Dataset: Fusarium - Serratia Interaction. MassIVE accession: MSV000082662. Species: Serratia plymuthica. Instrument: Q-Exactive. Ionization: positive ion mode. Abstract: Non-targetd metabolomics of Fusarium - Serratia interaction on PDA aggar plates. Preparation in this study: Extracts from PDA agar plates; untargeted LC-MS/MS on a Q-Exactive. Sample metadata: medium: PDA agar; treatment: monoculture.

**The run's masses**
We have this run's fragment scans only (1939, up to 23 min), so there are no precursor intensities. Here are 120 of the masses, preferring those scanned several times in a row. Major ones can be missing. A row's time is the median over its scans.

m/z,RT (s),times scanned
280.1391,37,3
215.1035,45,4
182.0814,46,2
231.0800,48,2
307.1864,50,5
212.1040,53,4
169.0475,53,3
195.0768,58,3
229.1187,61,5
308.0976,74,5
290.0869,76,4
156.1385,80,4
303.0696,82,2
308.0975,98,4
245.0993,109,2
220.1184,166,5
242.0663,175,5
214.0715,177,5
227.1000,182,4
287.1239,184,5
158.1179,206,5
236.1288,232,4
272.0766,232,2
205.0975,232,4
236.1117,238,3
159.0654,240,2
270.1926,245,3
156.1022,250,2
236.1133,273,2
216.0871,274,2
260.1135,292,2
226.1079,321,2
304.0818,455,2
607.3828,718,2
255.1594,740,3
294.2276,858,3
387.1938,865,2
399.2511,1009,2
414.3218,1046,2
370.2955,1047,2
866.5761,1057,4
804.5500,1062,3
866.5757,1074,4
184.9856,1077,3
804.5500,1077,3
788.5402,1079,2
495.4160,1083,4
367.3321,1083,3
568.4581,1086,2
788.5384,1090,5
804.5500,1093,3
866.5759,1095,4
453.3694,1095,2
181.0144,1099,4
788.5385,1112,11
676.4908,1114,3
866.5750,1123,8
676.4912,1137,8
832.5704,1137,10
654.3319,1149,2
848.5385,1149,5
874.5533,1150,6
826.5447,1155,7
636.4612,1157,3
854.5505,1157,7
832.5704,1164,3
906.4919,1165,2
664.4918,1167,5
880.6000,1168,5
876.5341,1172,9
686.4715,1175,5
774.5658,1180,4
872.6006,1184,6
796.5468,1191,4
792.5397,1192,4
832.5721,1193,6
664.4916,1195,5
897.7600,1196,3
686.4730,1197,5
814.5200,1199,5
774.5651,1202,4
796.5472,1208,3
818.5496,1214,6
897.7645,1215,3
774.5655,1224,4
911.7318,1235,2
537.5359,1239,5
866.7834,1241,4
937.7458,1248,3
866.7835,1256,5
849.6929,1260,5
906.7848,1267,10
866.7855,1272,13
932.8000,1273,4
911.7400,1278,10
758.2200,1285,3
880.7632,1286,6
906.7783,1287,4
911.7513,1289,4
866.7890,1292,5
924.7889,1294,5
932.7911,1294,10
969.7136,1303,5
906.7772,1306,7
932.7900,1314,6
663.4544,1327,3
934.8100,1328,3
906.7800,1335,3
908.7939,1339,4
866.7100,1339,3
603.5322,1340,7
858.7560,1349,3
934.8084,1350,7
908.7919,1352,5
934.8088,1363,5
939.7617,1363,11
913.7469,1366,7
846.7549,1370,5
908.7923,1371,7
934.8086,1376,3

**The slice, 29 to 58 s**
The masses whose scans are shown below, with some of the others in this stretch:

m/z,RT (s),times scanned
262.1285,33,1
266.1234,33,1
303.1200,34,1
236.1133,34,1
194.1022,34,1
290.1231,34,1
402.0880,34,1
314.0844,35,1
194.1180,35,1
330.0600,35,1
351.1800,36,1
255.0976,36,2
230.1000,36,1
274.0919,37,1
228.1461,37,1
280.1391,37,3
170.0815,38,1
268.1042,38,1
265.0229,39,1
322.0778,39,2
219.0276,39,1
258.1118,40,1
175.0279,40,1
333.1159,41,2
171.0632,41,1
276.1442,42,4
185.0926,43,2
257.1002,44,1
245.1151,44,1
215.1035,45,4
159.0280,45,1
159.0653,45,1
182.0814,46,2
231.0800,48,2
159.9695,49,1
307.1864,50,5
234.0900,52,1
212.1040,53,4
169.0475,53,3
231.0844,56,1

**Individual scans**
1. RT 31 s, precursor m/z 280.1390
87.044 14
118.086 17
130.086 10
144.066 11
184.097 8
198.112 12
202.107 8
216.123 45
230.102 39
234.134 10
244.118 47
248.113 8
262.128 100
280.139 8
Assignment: Ion C11H22NO7+, likely [M+H]+ of C11H21NO7; structure open. Confidence 0.99. Likely class: Carboxylic acids and derivatives.
Annotated peaks: m/z 280.139 C11H22NO7+ precursor | m/z 262.128 C11H20NO6+ (H2O lost) | m/z 248.113 C10H18NO6+ (CH4O lost) | m/z 244.118 C11H18NO5+ (2 H2O lost) | m/z 234.134 C10H20NO5+ (CH2O2 lost) | m/z 230.102 C10H16NO5+ | m/z 216.123 C10H18NO4+ (CH2O2 + H2O lost) | m/z 202.107 C9H16NO4+ (C2H6O3 lost) | m/z 198.112 C10H16NO3+ | m/z 184.097 C9H14NO3+ | m/z 144.066 C6H10NO3+ (C5H12O4 lost) | m/z 130.086 C6H12NO2+ (C5H10O5 lost) | m/z 118.086 C5H12NO2+ (C6H10O5 lost) | m/z 87.044 C4H7O2+ (C7H15NO5 lost)
Possible structures for C11H21NO7 [M+H]+ (probability): N-(1-Deoxy-1-fructosyl)valine, CC(C)C(NCC1(O)OC(CO)C(O)C1O)C(=O)O: 10% | N-(1-deoxy-fructopyranos-1-yl)-valine betaine, CC(C)C(NCC1(O)OCC(O)C(O)C1O)C(=O)O: 7% | CC(C)C(NCC(=O)C(O)C(O)C(O)CO)C(=O)O: 5% | CC(C)C(NC(C=O)C(O)C(O)C(O)CO)C(=O)O: 4% | none of these: 74%

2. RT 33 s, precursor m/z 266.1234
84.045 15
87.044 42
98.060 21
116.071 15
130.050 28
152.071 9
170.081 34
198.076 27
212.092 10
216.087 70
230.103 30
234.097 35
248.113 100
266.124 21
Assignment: Ion C10H20NO7+, likely [M+H]+ of C10H19NO7; structure open. Confidence 1.00.
Annotated peaks: m/z 266.124 C10H20NO7+ precursor | m/z 248.113 C10H18NO6+ (H2O lost) | m/z 234.097 C9H16NO6+ (CH4O lost) | m/z 230.103 C10H16NO5+ (2 H2O lost) | m/z 216.087 C9H14NO5+ | m/z 212.092 C10H14NO4+ (3 H2O lost) | m/z 198.076 C9H12NO4+ | m/z 170.081 C8H12NO3+ | m/z 152.071 C8H10NO2+ | m/z 130.050 C5H8NO3+ (C5H12O4 lost) | m/z 116.071 C5H10NO2+ (C5H10O5 lost) | m/z 98.060 C5H8NO+ (C5H12O6 lost) | m/z 87.044 C4H7O2+ (C6H13NO5 lost) | m/z 84.045 C4H6NO+ (C6H14O6 lost)
Possible structures for C10H19NO7 [M+H]+ (probability): O=C(O)CCCC(NCC(O)C(O)CO)C(=O)O: 9% | 1-[(3-carboxypropyl)amino]-1-deoxy-fructofuranose, O=C(O)CCCNCC1(O)OC(CO)C(O)C1O: 3% | none of these: 88%

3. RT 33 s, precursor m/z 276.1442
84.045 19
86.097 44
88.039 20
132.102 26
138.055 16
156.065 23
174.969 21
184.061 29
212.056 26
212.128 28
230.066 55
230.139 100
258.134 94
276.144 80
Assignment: Composition C12H22NO6+; not identified further. Confidence 0.97. Likely class: Carboxylic acids and derivatives.
Annotated peaks: m/z 276.144 C12H22NO6+ precursor | m/z 258.134 C12H20NO5+ (H2O lost) | m/z 230.139 C11H20NO4+ (CH2O2 lost) | m/z 212.128 C11H18NO3+ (CH2O2 + H2O lost) | m/z 156.065 C7H10NO3+ (C5H12O3 lost) | m/z 138.055 C7H8NO2+ | m/z 132.102 C6H14NO2+ (C6H8O4 lost) | m/z 88.039 C3H6NO2+ (C9H16O4 lost) | m/z 86.097 C5H12N+ (C7H10O6 lost) | m/z 84.045 C4H6NO+ (C8H16O5 lost)
Possible structures for C12H23NO7 [M+H-H2O]+ (probability): CC(C)CC(NCC(=O)C(O)C(O)C(O)CO)C(=O)O: 10% | none of these: 90%

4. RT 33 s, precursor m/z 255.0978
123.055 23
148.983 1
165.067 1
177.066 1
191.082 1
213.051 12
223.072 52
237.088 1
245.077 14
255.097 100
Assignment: Composition C11H15N2O5+; not identified further. Confidence 1.00.
Annotated peaks: m/z 255.097 C11H15N2O5+ precursor | m/z 223.072 C10H11N2O4+ (CH4O lost) | m/z 213.051 C8H9N2O5+ (C3H6 lost) | m/z 123.055 C6H7N2O+ (C5H8O4 lost)

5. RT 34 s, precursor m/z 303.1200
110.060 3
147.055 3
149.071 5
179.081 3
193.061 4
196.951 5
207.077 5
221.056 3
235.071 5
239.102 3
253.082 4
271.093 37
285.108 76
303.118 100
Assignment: Ion C12H19N2O7+, likely [M+H]+ of C12H18N2O7; structure open. Confidence 0.89.
Annotated peaks: m/z 303.118 C12H19N2O7+ precursor | m/z 285.108 C12H17N2O6+ (H2O lost) | m/z 271.093 C11H15N2O6+ (CH4O lost) | m/z 253.082 C11H13N2O5+ | m/z 239.102 C11H15N2O4+ (CH2O2 + H2O lost) | m/z 235.071 C11H11N2O4+ | m/z 221.056 C10H9N2O4+ | m/z 207.077 C10H11N2O3+ | m/z 193.061 C9H9N2O3+ | m/z 179.081 C9H11N2O2+ (C3H8O5 lost) | m/z 149.071 C8H9N2O+ (C4H10O6 lost) | m/z 110.060 C6H8NO+ (C6H11NO6 lost)

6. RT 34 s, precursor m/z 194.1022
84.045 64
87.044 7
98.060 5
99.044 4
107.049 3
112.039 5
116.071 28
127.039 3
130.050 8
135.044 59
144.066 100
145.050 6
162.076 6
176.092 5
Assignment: Ion C7H16NO5+, likely [M+H]+ of C7H15NO5; structure open. Confidence 0.88.
Annotated peaks: m/z 176.092 C7H14NO4+ (H2O lost) | m/z 162.076 C6H12NO4+ (CH4O lost) | m/z 145.050 C6H9O4+ | m/z 144.066 C6H10NO3+ | m/z 130.050 C5H8NO3+ | m/z 116.071 C5H10NO2+ (C2H6O3 lost) | m/z 112.039 C5H6NO2+ | m/z 98.060 C5H8NO+ | m/z 87.044 C4H7O2+ (C3H9NO3 lost) | m/z 84.045 C4H6NO+

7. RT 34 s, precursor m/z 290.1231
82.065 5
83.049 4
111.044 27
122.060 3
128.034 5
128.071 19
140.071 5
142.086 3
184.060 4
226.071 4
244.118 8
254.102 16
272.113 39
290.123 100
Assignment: Composition C12H20NO7+; not identified further. Confidence 1.00.
Annotated peaks: m/z 290.123 C12H20NO7+ precursor | m/z 272.113 C12H18NO6+ (H2O lost) | m/z 254.102 C12H16NO5+ (2 H2O lost) | m/z 244.118 C11H18NO5+ (CH2O2 lost) | m/z 226.071 C10H12NO5+ | m/z 184.060 C8H10NO4+ (C4H10O3 lost) | m/z 142.086 C7H12NO2+ (C5H8O5 lost) | m/z 140.071 C7H10NO2+ (C5H10O5 lost) | m/z 128.071 C6H10NO2+ (C6H10O5 lost) | m/z 128.034 C5H6NO3+ (C7H14O4 lost) | m/z 122.060 C7H8NO+ (C5H12O6 lost) | m/z 111.044 C6H7O2+ (C6H13NO5 lost) | m/z 83.049 C5H7O+ | m/z 82.065 C5H8N+

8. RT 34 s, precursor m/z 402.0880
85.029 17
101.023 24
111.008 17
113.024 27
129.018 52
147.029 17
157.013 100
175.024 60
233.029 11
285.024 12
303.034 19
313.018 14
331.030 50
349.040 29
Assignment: Likely Citric acid, O=C(O)CC(O)(CC(=O)O)C(=O)O (C6H8O7, [2M+NH4]+). Another ion of the same compound would help confirm this. Confidence 0.76.
Annotated peaks: m/z 349.040 C12H13O12+ (2 H2O + NH3 lost) | m/z 331.030 C12H11O11+ | m/z 313.018 C12H9O10+ | m/z 303.034 C11H11O10+ | m/z 285.024 C11H9O9+ | m/z 233.029 C8H9O8+ (C4H11NO6 lost) | m/z 175.024 C6H7O6+ | m/z 157.013 C6H5O5+ | m/z 147.029 C5H7O5+ | m/z 129.018 C5H5O4+ | m/z 113.024 C5H5O3+ | m/z 111.008 C5H3O3+ | m/z 101.023 C4H5O3+ | m/z 85.029 C4H5O2+

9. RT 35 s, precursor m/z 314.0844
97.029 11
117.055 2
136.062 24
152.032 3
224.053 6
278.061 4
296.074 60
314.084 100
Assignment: [M+Na]+ of C11H17NO8; a weak lead is N-Fructosyl pyroglutamate, O=C(O)C1CCC(=O)N1CC1(O)OC(CO)C(O)C1O or something close to it. Confidence 0.52.
Annotated peaks: m/z 314.084 C11H17NNaO8+ precursor | m/z 296.074 C11H15NNaO7+ (H2O lost) | m/z 224.053 C8H11NNaO5+ (C3H6O3 lost) | m/z 152.032 C5H7NNaO3+ (C6H10O5 lost) | m/z 97.029 C5H5O2+
Possible structures for C11H17NO8 [M+Na]+ (probability): N-Fructosyl pyroglutamate, O=C(O)C1CCC(=O)N1CC1(O)OC(CO)C(O)C1O: 17% | O=C(O)C1CCC(=O)N1CC1(O)OCC(O)C(O)C1O: 9% | none of these: 74%

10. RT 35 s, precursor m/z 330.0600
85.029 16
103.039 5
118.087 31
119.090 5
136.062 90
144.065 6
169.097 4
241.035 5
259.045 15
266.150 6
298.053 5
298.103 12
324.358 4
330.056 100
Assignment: Tentative formulas, best first: C10H13N5O6P+, score 0.57. If right, neutral C10H12N5O6P, [M+H]+. If C10H13N5O6P+: assigned product ions: 169.097 C8H13N2O2+, 144.065 C6H10NO3+, 136.062 C5H6N5+, 103.039 C4H7O3+, 85.029 C4H5O2+. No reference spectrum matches.

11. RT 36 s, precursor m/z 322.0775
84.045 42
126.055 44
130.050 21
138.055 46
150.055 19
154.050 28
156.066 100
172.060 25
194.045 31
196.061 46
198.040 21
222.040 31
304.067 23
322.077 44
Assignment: Ion C11H16NO10+, likely [M+H]+ of C11H15NO10; structure open. Confidence 0.78. Likely class: Carboxylic acids and derivatives.
Annotated peaks: m/z 322.077 C11H16NO10+ precursor | m/z 304.067 C11H14NO9+ (H2O lost) | m/z 222.040 C10H8NO5+ | m/z 198.040 C8H8NO5+ (C3H8O5 lost) | m/z 196.061 C9H10NO4+ (C2H6O6 lost) | m/z 194.045 C9H8NO4+ | m/z 172.060 C7H10NO4+ (C4H6O6 lost) | m/z 156.066 C7H10NO3+ (C4H6O7 lost) | m/z 154.050 C7H8NO3+ (C4H8O7 lost) | m/z 150.055 C8H8NO2+ (C3H8O8 lost) | m/z 138.055 C7H8NO2+ (C4H8O8 lost) | m/z 130.050 C5H8NO3+ (C6H8O7 lost) | m/z 126.055 C6H8NO2+ (C5H8O8 lost) | m/z 84.045 C4H6NO+
Possible structures for C11H15NO10 [M+H]+ (probability): O=C(O)CCC(NC(CC(C(=O)O)C(=O)O)C(=O)O)C(=O)O (in silico): 13% | O=C(O)CCC(NC(=O)CC(O)(CC(=O)O)C(=O)O)C(=O)O: 9% | none of these: 78%

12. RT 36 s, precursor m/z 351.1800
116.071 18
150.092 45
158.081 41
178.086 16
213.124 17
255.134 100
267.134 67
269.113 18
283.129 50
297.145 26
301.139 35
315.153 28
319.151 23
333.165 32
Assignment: Fragments with one fitting formula: 158.081 C7H12NO3+, 150.092 C9H12NO+, 116.071 C5H10NO2+. No confident formula. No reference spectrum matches.

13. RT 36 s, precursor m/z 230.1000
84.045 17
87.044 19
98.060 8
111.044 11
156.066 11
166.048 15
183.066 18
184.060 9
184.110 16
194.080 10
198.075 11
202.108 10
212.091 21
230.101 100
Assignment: Fragments with one fitting formula: 156.066 C7H10NO3+, 87.044 C4H7O2+. No confident formula. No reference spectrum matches.

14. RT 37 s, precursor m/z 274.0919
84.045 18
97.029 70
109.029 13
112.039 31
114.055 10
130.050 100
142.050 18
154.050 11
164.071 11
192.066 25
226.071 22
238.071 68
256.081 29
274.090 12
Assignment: Composition C11H16NO7+; not identified further. Confidence 0.99. Likely class: Carboxylic acids and derivatives.
Annotated peaks: m/z 274.090 C11H16NO7+ precursor | m/z 256.081 C11H14NO6+ (H2O lost) | m/z 238.071 C11H12NO5+ (2 H2O lost) | m/z 226.071 C10H12NO5+ (CH4O2 lost) | m/z 192.066 C10H10NO3+ | m/z 164.071 C9H10NO2+ (C2H6O5 lost) | m/z 154.050 C7H8NO3+ (C4H8O4 lost) | m/z 142.050 C6H8NO3+ (C5H8O4 lost) | m/z 130.050 C5H8NO3+ (C6H8O4 lost) | m/z 114.055 C5H8NO2+ (C6H8O5 lost) | m/z 112.039 C5H6NO2+ (C6H10O5 lost) | m/z 109.029 C6H5O2+ (C5H11NO5 lost) | m/z 97.029 C5H5O2+ (C6H11NO5 lost) | m/z 84.045 C4H6NO+ (C7H10O6 lost)
Possible structures for C11H17NO8 [M+H-H2O]+ (probability): N-Fructosyl pyroglutamate, O=C(O)C1CCC(=O)N1CC1(O)OC(CO)C(O)C1O: 12% | O=C(O)C1CCC(=O)N1CC1(O)OCC(O)C(O)C1O: 7% | O=C(CN1C(=O)CCC1C(=O)O)C(O)C(O)C(O)CO: 4% | none of these: 77%

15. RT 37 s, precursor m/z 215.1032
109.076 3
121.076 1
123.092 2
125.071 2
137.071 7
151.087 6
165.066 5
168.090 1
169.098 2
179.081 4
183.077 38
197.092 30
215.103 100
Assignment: Ion C9H15N2O4+, likely [M+H]+ of C9H14N2O4; structure open. Confidence 0.98.
Annotated peaks: m/z 215.103 C9H15N2O4+ precursor | m/z 197.092 C9H13N2O3+ (H2O lost) | m/z 183.077 C8H11N2O3+ (CH4O lost) | m/z 179.081 C9H11N2O2+ (2 H2O lost) | m/z 169.098 C8H13N2O2+ (CH2O2 lost) | m/z 165.066 C8H9N2O2+ | m/z 151.087 C8H11N2O+ (CH2O2 + H2O lost) | m/z 137.071 C7H9N2O+ (C2H6O3 lost) | m/z 125.071 C6H9N2O+ (C3H6O3 lost) | m/z 123.092 C7H11N2+ (C2H4O4 lost) | m/z 109.076 C6H9N2+ (C3H6O4 lost)

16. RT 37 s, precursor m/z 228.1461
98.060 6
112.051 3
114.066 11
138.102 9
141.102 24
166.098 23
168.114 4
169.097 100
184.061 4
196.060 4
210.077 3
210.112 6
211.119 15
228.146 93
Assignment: Ion C9H18N5O2+, likely [M+H]+ of C9H17N5O2; structure open. Confidence 0.95.
Annotated peaks: m/z 228.146 C9H18N5O2+ precursor | m/z 211.119 C9H15N4O2+ (NH3 lost) | m/z 169.097 C8H13N2O2+ (CH5N3 lost) | m/z 168.114 C8H14N3O+ (CH4N2O lost) | m/z 166.098 C8H12N3O+ (CH6N2O lost) | m/z 141.102 C7H13N2O+ (C2H5N3O lost) | m/z 138.102 C7H12N3+ (C2H6N2O2 lost) | m/z 114.066 C4H8N3O+ (C5H10N2O lost) | m/z 98.060 C5H8NO+ (C4H10N4O lost)

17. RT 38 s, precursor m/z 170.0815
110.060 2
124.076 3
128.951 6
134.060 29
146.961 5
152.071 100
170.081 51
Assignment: Composition C8H12NO3+; not identified further. Confidence 1.00. Likely class: Pyridines and derivatives.
Annotated peaks: m/z 170.081 C8H12NO3+ precursor | m/z 152.071 C8H10NO2+ (H2O lost) | m/z 134.060 C8H8NO+ (2 H2O lost)

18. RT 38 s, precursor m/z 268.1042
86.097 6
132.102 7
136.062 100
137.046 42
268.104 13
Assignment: [M+H]+ of C10H13N5O4; best candidate, uncertain: Adenosine, Nc1ncnc2c1ncn2C1OC(CO)C(O)C1O. Confidence 0.51. Likely class: Purine nucleosides.
Annotated peaks: m/z 268.104 C10H14N5O4+ precursor | m/z 137.046 C5H5N4O+ (C5H9NO3 lost) | m/z 136.062 C5H6N5+ (C5H8O4 lost)
Possible structures for C10H13N5O4 [M+H]+ (probability): Adenosine, Nc1ncnc2c1ncn2C1OC(CO)C(O)C1O: 51% | none of these: 49%

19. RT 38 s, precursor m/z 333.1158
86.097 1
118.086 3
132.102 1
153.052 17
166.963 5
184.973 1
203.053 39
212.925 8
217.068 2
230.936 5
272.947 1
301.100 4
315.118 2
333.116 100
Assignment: Ion C12H22NaO9+, likely [M+Na]+ of C12H22O9; structure open. Confidence 0.99.
Annotated peaks: m/z 333.116 C12H22NaO9+ precursor | m/z 217.068 C7H14NaO6+ (C5H8O3 lost) | m/z 203.053 C6H12NaO6+ (C6H10O3 lost) | m/z 153.052 C6H10NaO3+ (C6H12O6 lost)

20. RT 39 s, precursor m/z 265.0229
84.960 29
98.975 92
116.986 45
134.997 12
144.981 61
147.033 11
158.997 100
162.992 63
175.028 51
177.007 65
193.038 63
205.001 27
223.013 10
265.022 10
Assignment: Likely calcium adduct ion: CaC7H13O8+. Confidence 0.92.

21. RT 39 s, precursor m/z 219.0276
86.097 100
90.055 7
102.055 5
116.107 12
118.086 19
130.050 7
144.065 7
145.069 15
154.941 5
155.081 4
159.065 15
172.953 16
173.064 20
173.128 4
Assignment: Fragments with one fitting formula: 144.065 C6H10NO3+, 130.050 C5H8NO3+, 90.055 C3H8NO2+. No confident formula. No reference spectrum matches.

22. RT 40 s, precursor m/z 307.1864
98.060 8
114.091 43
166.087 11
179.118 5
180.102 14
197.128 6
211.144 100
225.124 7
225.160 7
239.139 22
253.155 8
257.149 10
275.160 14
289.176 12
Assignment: Ion C13H27N2O6+, likely [M+H]+ of C13H26N2O6; structure open. Confidence 0.90. Likely class: Organooxygen compounds. This scan alone may not settle the call.
Annotated peaks: m/z 289.176 C13H25N2O5+ (H2O lost) | m/z 275.160 C12H23N2O5+ (CH4O lost) | m/z 257.149 C12H21N2O4+ | m/z 253.155 C13H21N2O3+ (3 H2O lost) | m/z 239.139 C12H19N2O3+ | m/z 225.160 C12H21N2O2+ | m/z 225.124 C11H17N2O3+ | m/z 211.144 C11H19N2O2+ | m/z 197.128 C10H17N2O2+ | m/z 180.102 C10H14NO2+ | m/z 179.118 C10H15N2O+ | m/z 166.087 C9H12NO2+ | m/z 114.091 C6H12NO+ (C7H15NO5 lost) | m/z 98.060 C5H8NO+
Possible structures for C13H26N2O6 [M+H]+ (probability): CC(=O)NCCCCCNCC(=O)C(O)C(O)C(O)CO (in silico): 16% | CC(=O)NCCCCCNCC1(O)OC(CO)C(O)C1O (in silico): 3% | none of these: 81%

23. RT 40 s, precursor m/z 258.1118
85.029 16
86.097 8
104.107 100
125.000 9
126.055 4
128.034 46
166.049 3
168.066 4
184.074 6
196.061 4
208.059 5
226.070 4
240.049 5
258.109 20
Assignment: Composition C8H21NO6P+; not identified further. Confidence 0.96.
Annotated peaks: m/z 258.109 C8H21NO6P+ precursor | m/z 184.074 C5H15NO4P+ (C3H6O2 lost) | m/z 128.034 C5H6NO3+ | m/z 126.055 C6H8NO2+ | m/z 125.000 C2H6O4P+ (C6H15NO2 lost) | m/z 104.107 C5H14NO+ (C3H7O5P lost) | m/z 86.097 C5H12N+ (C3H9O6P lost) | m/z 85.029 C4H5O2+

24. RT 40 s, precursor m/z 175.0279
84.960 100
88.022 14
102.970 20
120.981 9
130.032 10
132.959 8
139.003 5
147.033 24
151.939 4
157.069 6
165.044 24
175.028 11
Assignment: Likely calcium adduct ion: CaC5H11O4+. Confidence 0.74.

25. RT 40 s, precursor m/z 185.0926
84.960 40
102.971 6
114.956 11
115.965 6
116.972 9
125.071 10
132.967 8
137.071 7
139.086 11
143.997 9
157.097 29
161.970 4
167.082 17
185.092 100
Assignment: Composition C8H13N2O3+; not identified further.

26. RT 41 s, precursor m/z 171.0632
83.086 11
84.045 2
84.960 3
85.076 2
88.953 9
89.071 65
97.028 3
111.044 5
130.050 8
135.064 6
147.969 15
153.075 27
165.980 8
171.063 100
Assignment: Composition C6H12NaO4+; not identified further. Another ion of the same compound would help confirm this.

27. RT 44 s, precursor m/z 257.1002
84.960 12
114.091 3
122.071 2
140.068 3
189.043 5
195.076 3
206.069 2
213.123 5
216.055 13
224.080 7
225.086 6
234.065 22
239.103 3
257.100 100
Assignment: Fragments with one fitting formula: 122.071 C6H8N3+. No confident formula. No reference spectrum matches.

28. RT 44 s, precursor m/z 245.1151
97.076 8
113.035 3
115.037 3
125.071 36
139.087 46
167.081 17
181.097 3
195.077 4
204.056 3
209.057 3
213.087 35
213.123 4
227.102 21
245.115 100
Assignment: Ion C10H17N2O5+, likely [M+H]+ of C10H16N2O5; structure open. Confidence 0.94.
Annotated peaks: m/z 245.115 C10H17N2O5+ precursor | m/z 227.102 C10H15N2O4+ (H2O lost) | m/z 213.087 C9H13N2O4+ (CH4O lost) | m/z 195.077 C9H11N2O3+ | m/z 181.097 C9H13N2O2+ (CH2O2 + H2O lost) | m/z 167.081 C8H11N2O2+ (C2H6O3 lost) | m/z 139.087 C7H11N2O+ (C3H6O4 lost) | m/z 125.071 C6H9N2O+ (C4H8O4 lost) | m/z 113.035 C4H5N2O2+ (C6H12O3 lost) | m/z 97.076 C5H9N2+ (C5H8O5 lost)

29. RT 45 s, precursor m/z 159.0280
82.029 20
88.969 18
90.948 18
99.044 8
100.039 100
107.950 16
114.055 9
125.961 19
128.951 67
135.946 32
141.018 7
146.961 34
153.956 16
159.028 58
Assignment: Fragments with one fitting formula: 99.044 C5H7O2+, 82.029 C4H4NO+. No confident formula. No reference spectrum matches.

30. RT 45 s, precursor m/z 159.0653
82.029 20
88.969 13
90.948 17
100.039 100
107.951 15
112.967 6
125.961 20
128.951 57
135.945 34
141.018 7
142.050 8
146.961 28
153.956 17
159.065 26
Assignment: Ion formula probably C7H11O4+. Some main peaks are unassigned, so the spectrum may be mixed.

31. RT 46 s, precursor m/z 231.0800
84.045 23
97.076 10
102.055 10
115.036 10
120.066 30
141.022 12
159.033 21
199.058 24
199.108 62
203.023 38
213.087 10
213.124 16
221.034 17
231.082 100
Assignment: Fragments with one fitting formula: 120.066 C4H10NO3+, 102.055 C4H8NO2+, 97.076 C5H9N2+, 84.045 C4H6NO+. Often a marker: 84.045 (glutamate or glutamine fragment); isomers are possible. No confident formula. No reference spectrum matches.

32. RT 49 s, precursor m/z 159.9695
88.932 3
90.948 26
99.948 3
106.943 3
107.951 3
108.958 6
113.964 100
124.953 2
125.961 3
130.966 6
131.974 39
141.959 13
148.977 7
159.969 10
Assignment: Likely inorganic or metal-containing ion. Confidence 0.80.

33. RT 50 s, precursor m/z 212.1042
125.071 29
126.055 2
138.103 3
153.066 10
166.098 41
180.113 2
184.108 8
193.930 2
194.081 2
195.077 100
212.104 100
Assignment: Ion C9H14N3O3+, likely [M+H]+ of C9H13N3O3; structure open. Confidence 0.72. Likely class: Carboxylic acids and derivatives.
Annotated peaks: m/z 212.104 C9H14N3O3+ precursor | m/z 195.077 C9H11N2O3+ (NH3 lost) | m/z 184.108 C8H14N3O2+ (CO lost) | m/z 166.098 C8H12N3O+ (CH2O2 lost) | m/z 153.066 C7H9N2O2+ (C2H5NO lost) | m/z 125.071 C6H9N2O+ (C3H5NO2 lost)

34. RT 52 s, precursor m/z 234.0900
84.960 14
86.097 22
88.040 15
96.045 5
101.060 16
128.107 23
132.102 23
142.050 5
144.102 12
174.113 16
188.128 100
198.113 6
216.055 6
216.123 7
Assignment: Fragments with one fitting formula: 174.113 C8H16NO3+, 144.102 C7H14NO2+, 142.050 C6H8NO3+, 132.102 C6H14NO2+, 101.060 C5H9O2+, 96.045 C5H6NO+, 88.040 C3H6NO2+, 86.097 C5H12N+. Often a marker: 86.097 (leucine or isoleucine immonium); isomers are possible. No confident formula. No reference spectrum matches.

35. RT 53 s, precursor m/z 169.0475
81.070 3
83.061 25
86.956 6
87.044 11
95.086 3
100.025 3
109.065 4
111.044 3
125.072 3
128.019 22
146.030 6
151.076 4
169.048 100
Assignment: Ion formula probably C6H10NaO4+. This scan alone may not settle the call.

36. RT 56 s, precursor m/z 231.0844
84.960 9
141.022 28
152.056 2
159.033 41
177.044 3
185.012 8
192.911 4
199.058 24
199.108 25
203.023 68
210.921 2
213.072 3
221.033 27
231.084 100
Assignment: Ion formula probably C8H16NaO6+. Some main peaks are unassigned, so the spectrum may be mixed.

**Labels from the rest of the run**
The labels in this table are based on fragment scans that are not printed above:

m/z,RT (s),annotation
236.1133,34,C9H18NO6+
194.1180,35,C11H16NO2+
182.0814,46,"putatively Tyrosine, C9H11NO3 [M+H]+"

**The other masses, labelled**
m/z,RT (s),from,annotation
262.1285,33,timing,probably [M+H-H2O]+ of the molecule that gives 280.1391 (C11H21NO7)
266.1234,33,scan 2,probably C10H19NO7 [M+H]+
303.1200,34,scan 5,probably C12H18N2O7 [M+H]+
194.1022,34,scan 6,probably C7H15NO5 [M+H]+
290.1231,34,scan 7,C12H20NO7+
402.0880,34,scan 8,"likely Citric acid, C6H8O7 [2M+NH4]+"
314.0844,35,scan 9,"tentatively N-Fructosyl pyroglutamate or an isomer, C11H17NO8 [M+Na]+"
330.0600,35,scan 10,unknown
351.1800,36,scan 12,unknown
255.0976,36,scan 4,C11H15N2O5+
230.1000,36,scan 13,unknown
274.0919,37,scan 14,C11H16NO7+
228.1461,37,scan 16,probably C9H17N5O2 [M+H]+
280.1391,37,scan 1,probably C11H21NO7 [M+H]+
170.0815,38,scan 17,C8H12NO3+
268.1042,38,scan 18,"tentatively Adenosine, C10H13N5O4 [M+H]+"
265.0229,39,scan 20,probably a calcium adduct ion
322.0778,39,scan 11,probably C11H15NO10 [M+H]+
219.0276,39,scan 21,unknown
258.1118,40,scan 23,C8H21NO6P+
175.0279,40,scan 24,probably a calcium adduct ion
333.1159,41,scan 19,probably C12H22O9 [M+Na]+
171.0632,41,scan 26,probably C6H12NaO4+
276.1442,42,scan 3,C12H22NO6+
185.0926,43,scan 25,probably C8H13N2O3+
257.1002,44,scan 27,unknown
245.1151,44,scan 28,probably C10H16N2O5 [M+H]+
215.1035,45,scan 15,probably C9H14N2O4 [M+H]+
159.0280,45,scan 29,unknown
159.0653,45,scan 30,tentatively C7H11O4+ (the spectrum may be mixed)
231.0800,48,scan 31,unknown
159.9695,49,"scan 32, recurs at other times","probably an inorganic or metal-containing ion (perhaps background, or a peak's tail)"
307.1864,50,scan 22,probably C13H26N2O6 [M+H]+
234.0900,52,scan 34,unknown
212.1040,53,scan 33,probably C9H13N3O3 [M+H]+
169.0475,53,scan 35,tentatively C6H10NaO4+
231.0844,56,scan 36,tentatively C8H16NaO6+ (the spectrum may be mixed)

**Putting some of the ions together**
- At 37 s, 2 masses probably come from one molecule, C11H21NO7: 280.1391 [M+H]+ and 262.1285 [M+H-H2O]+.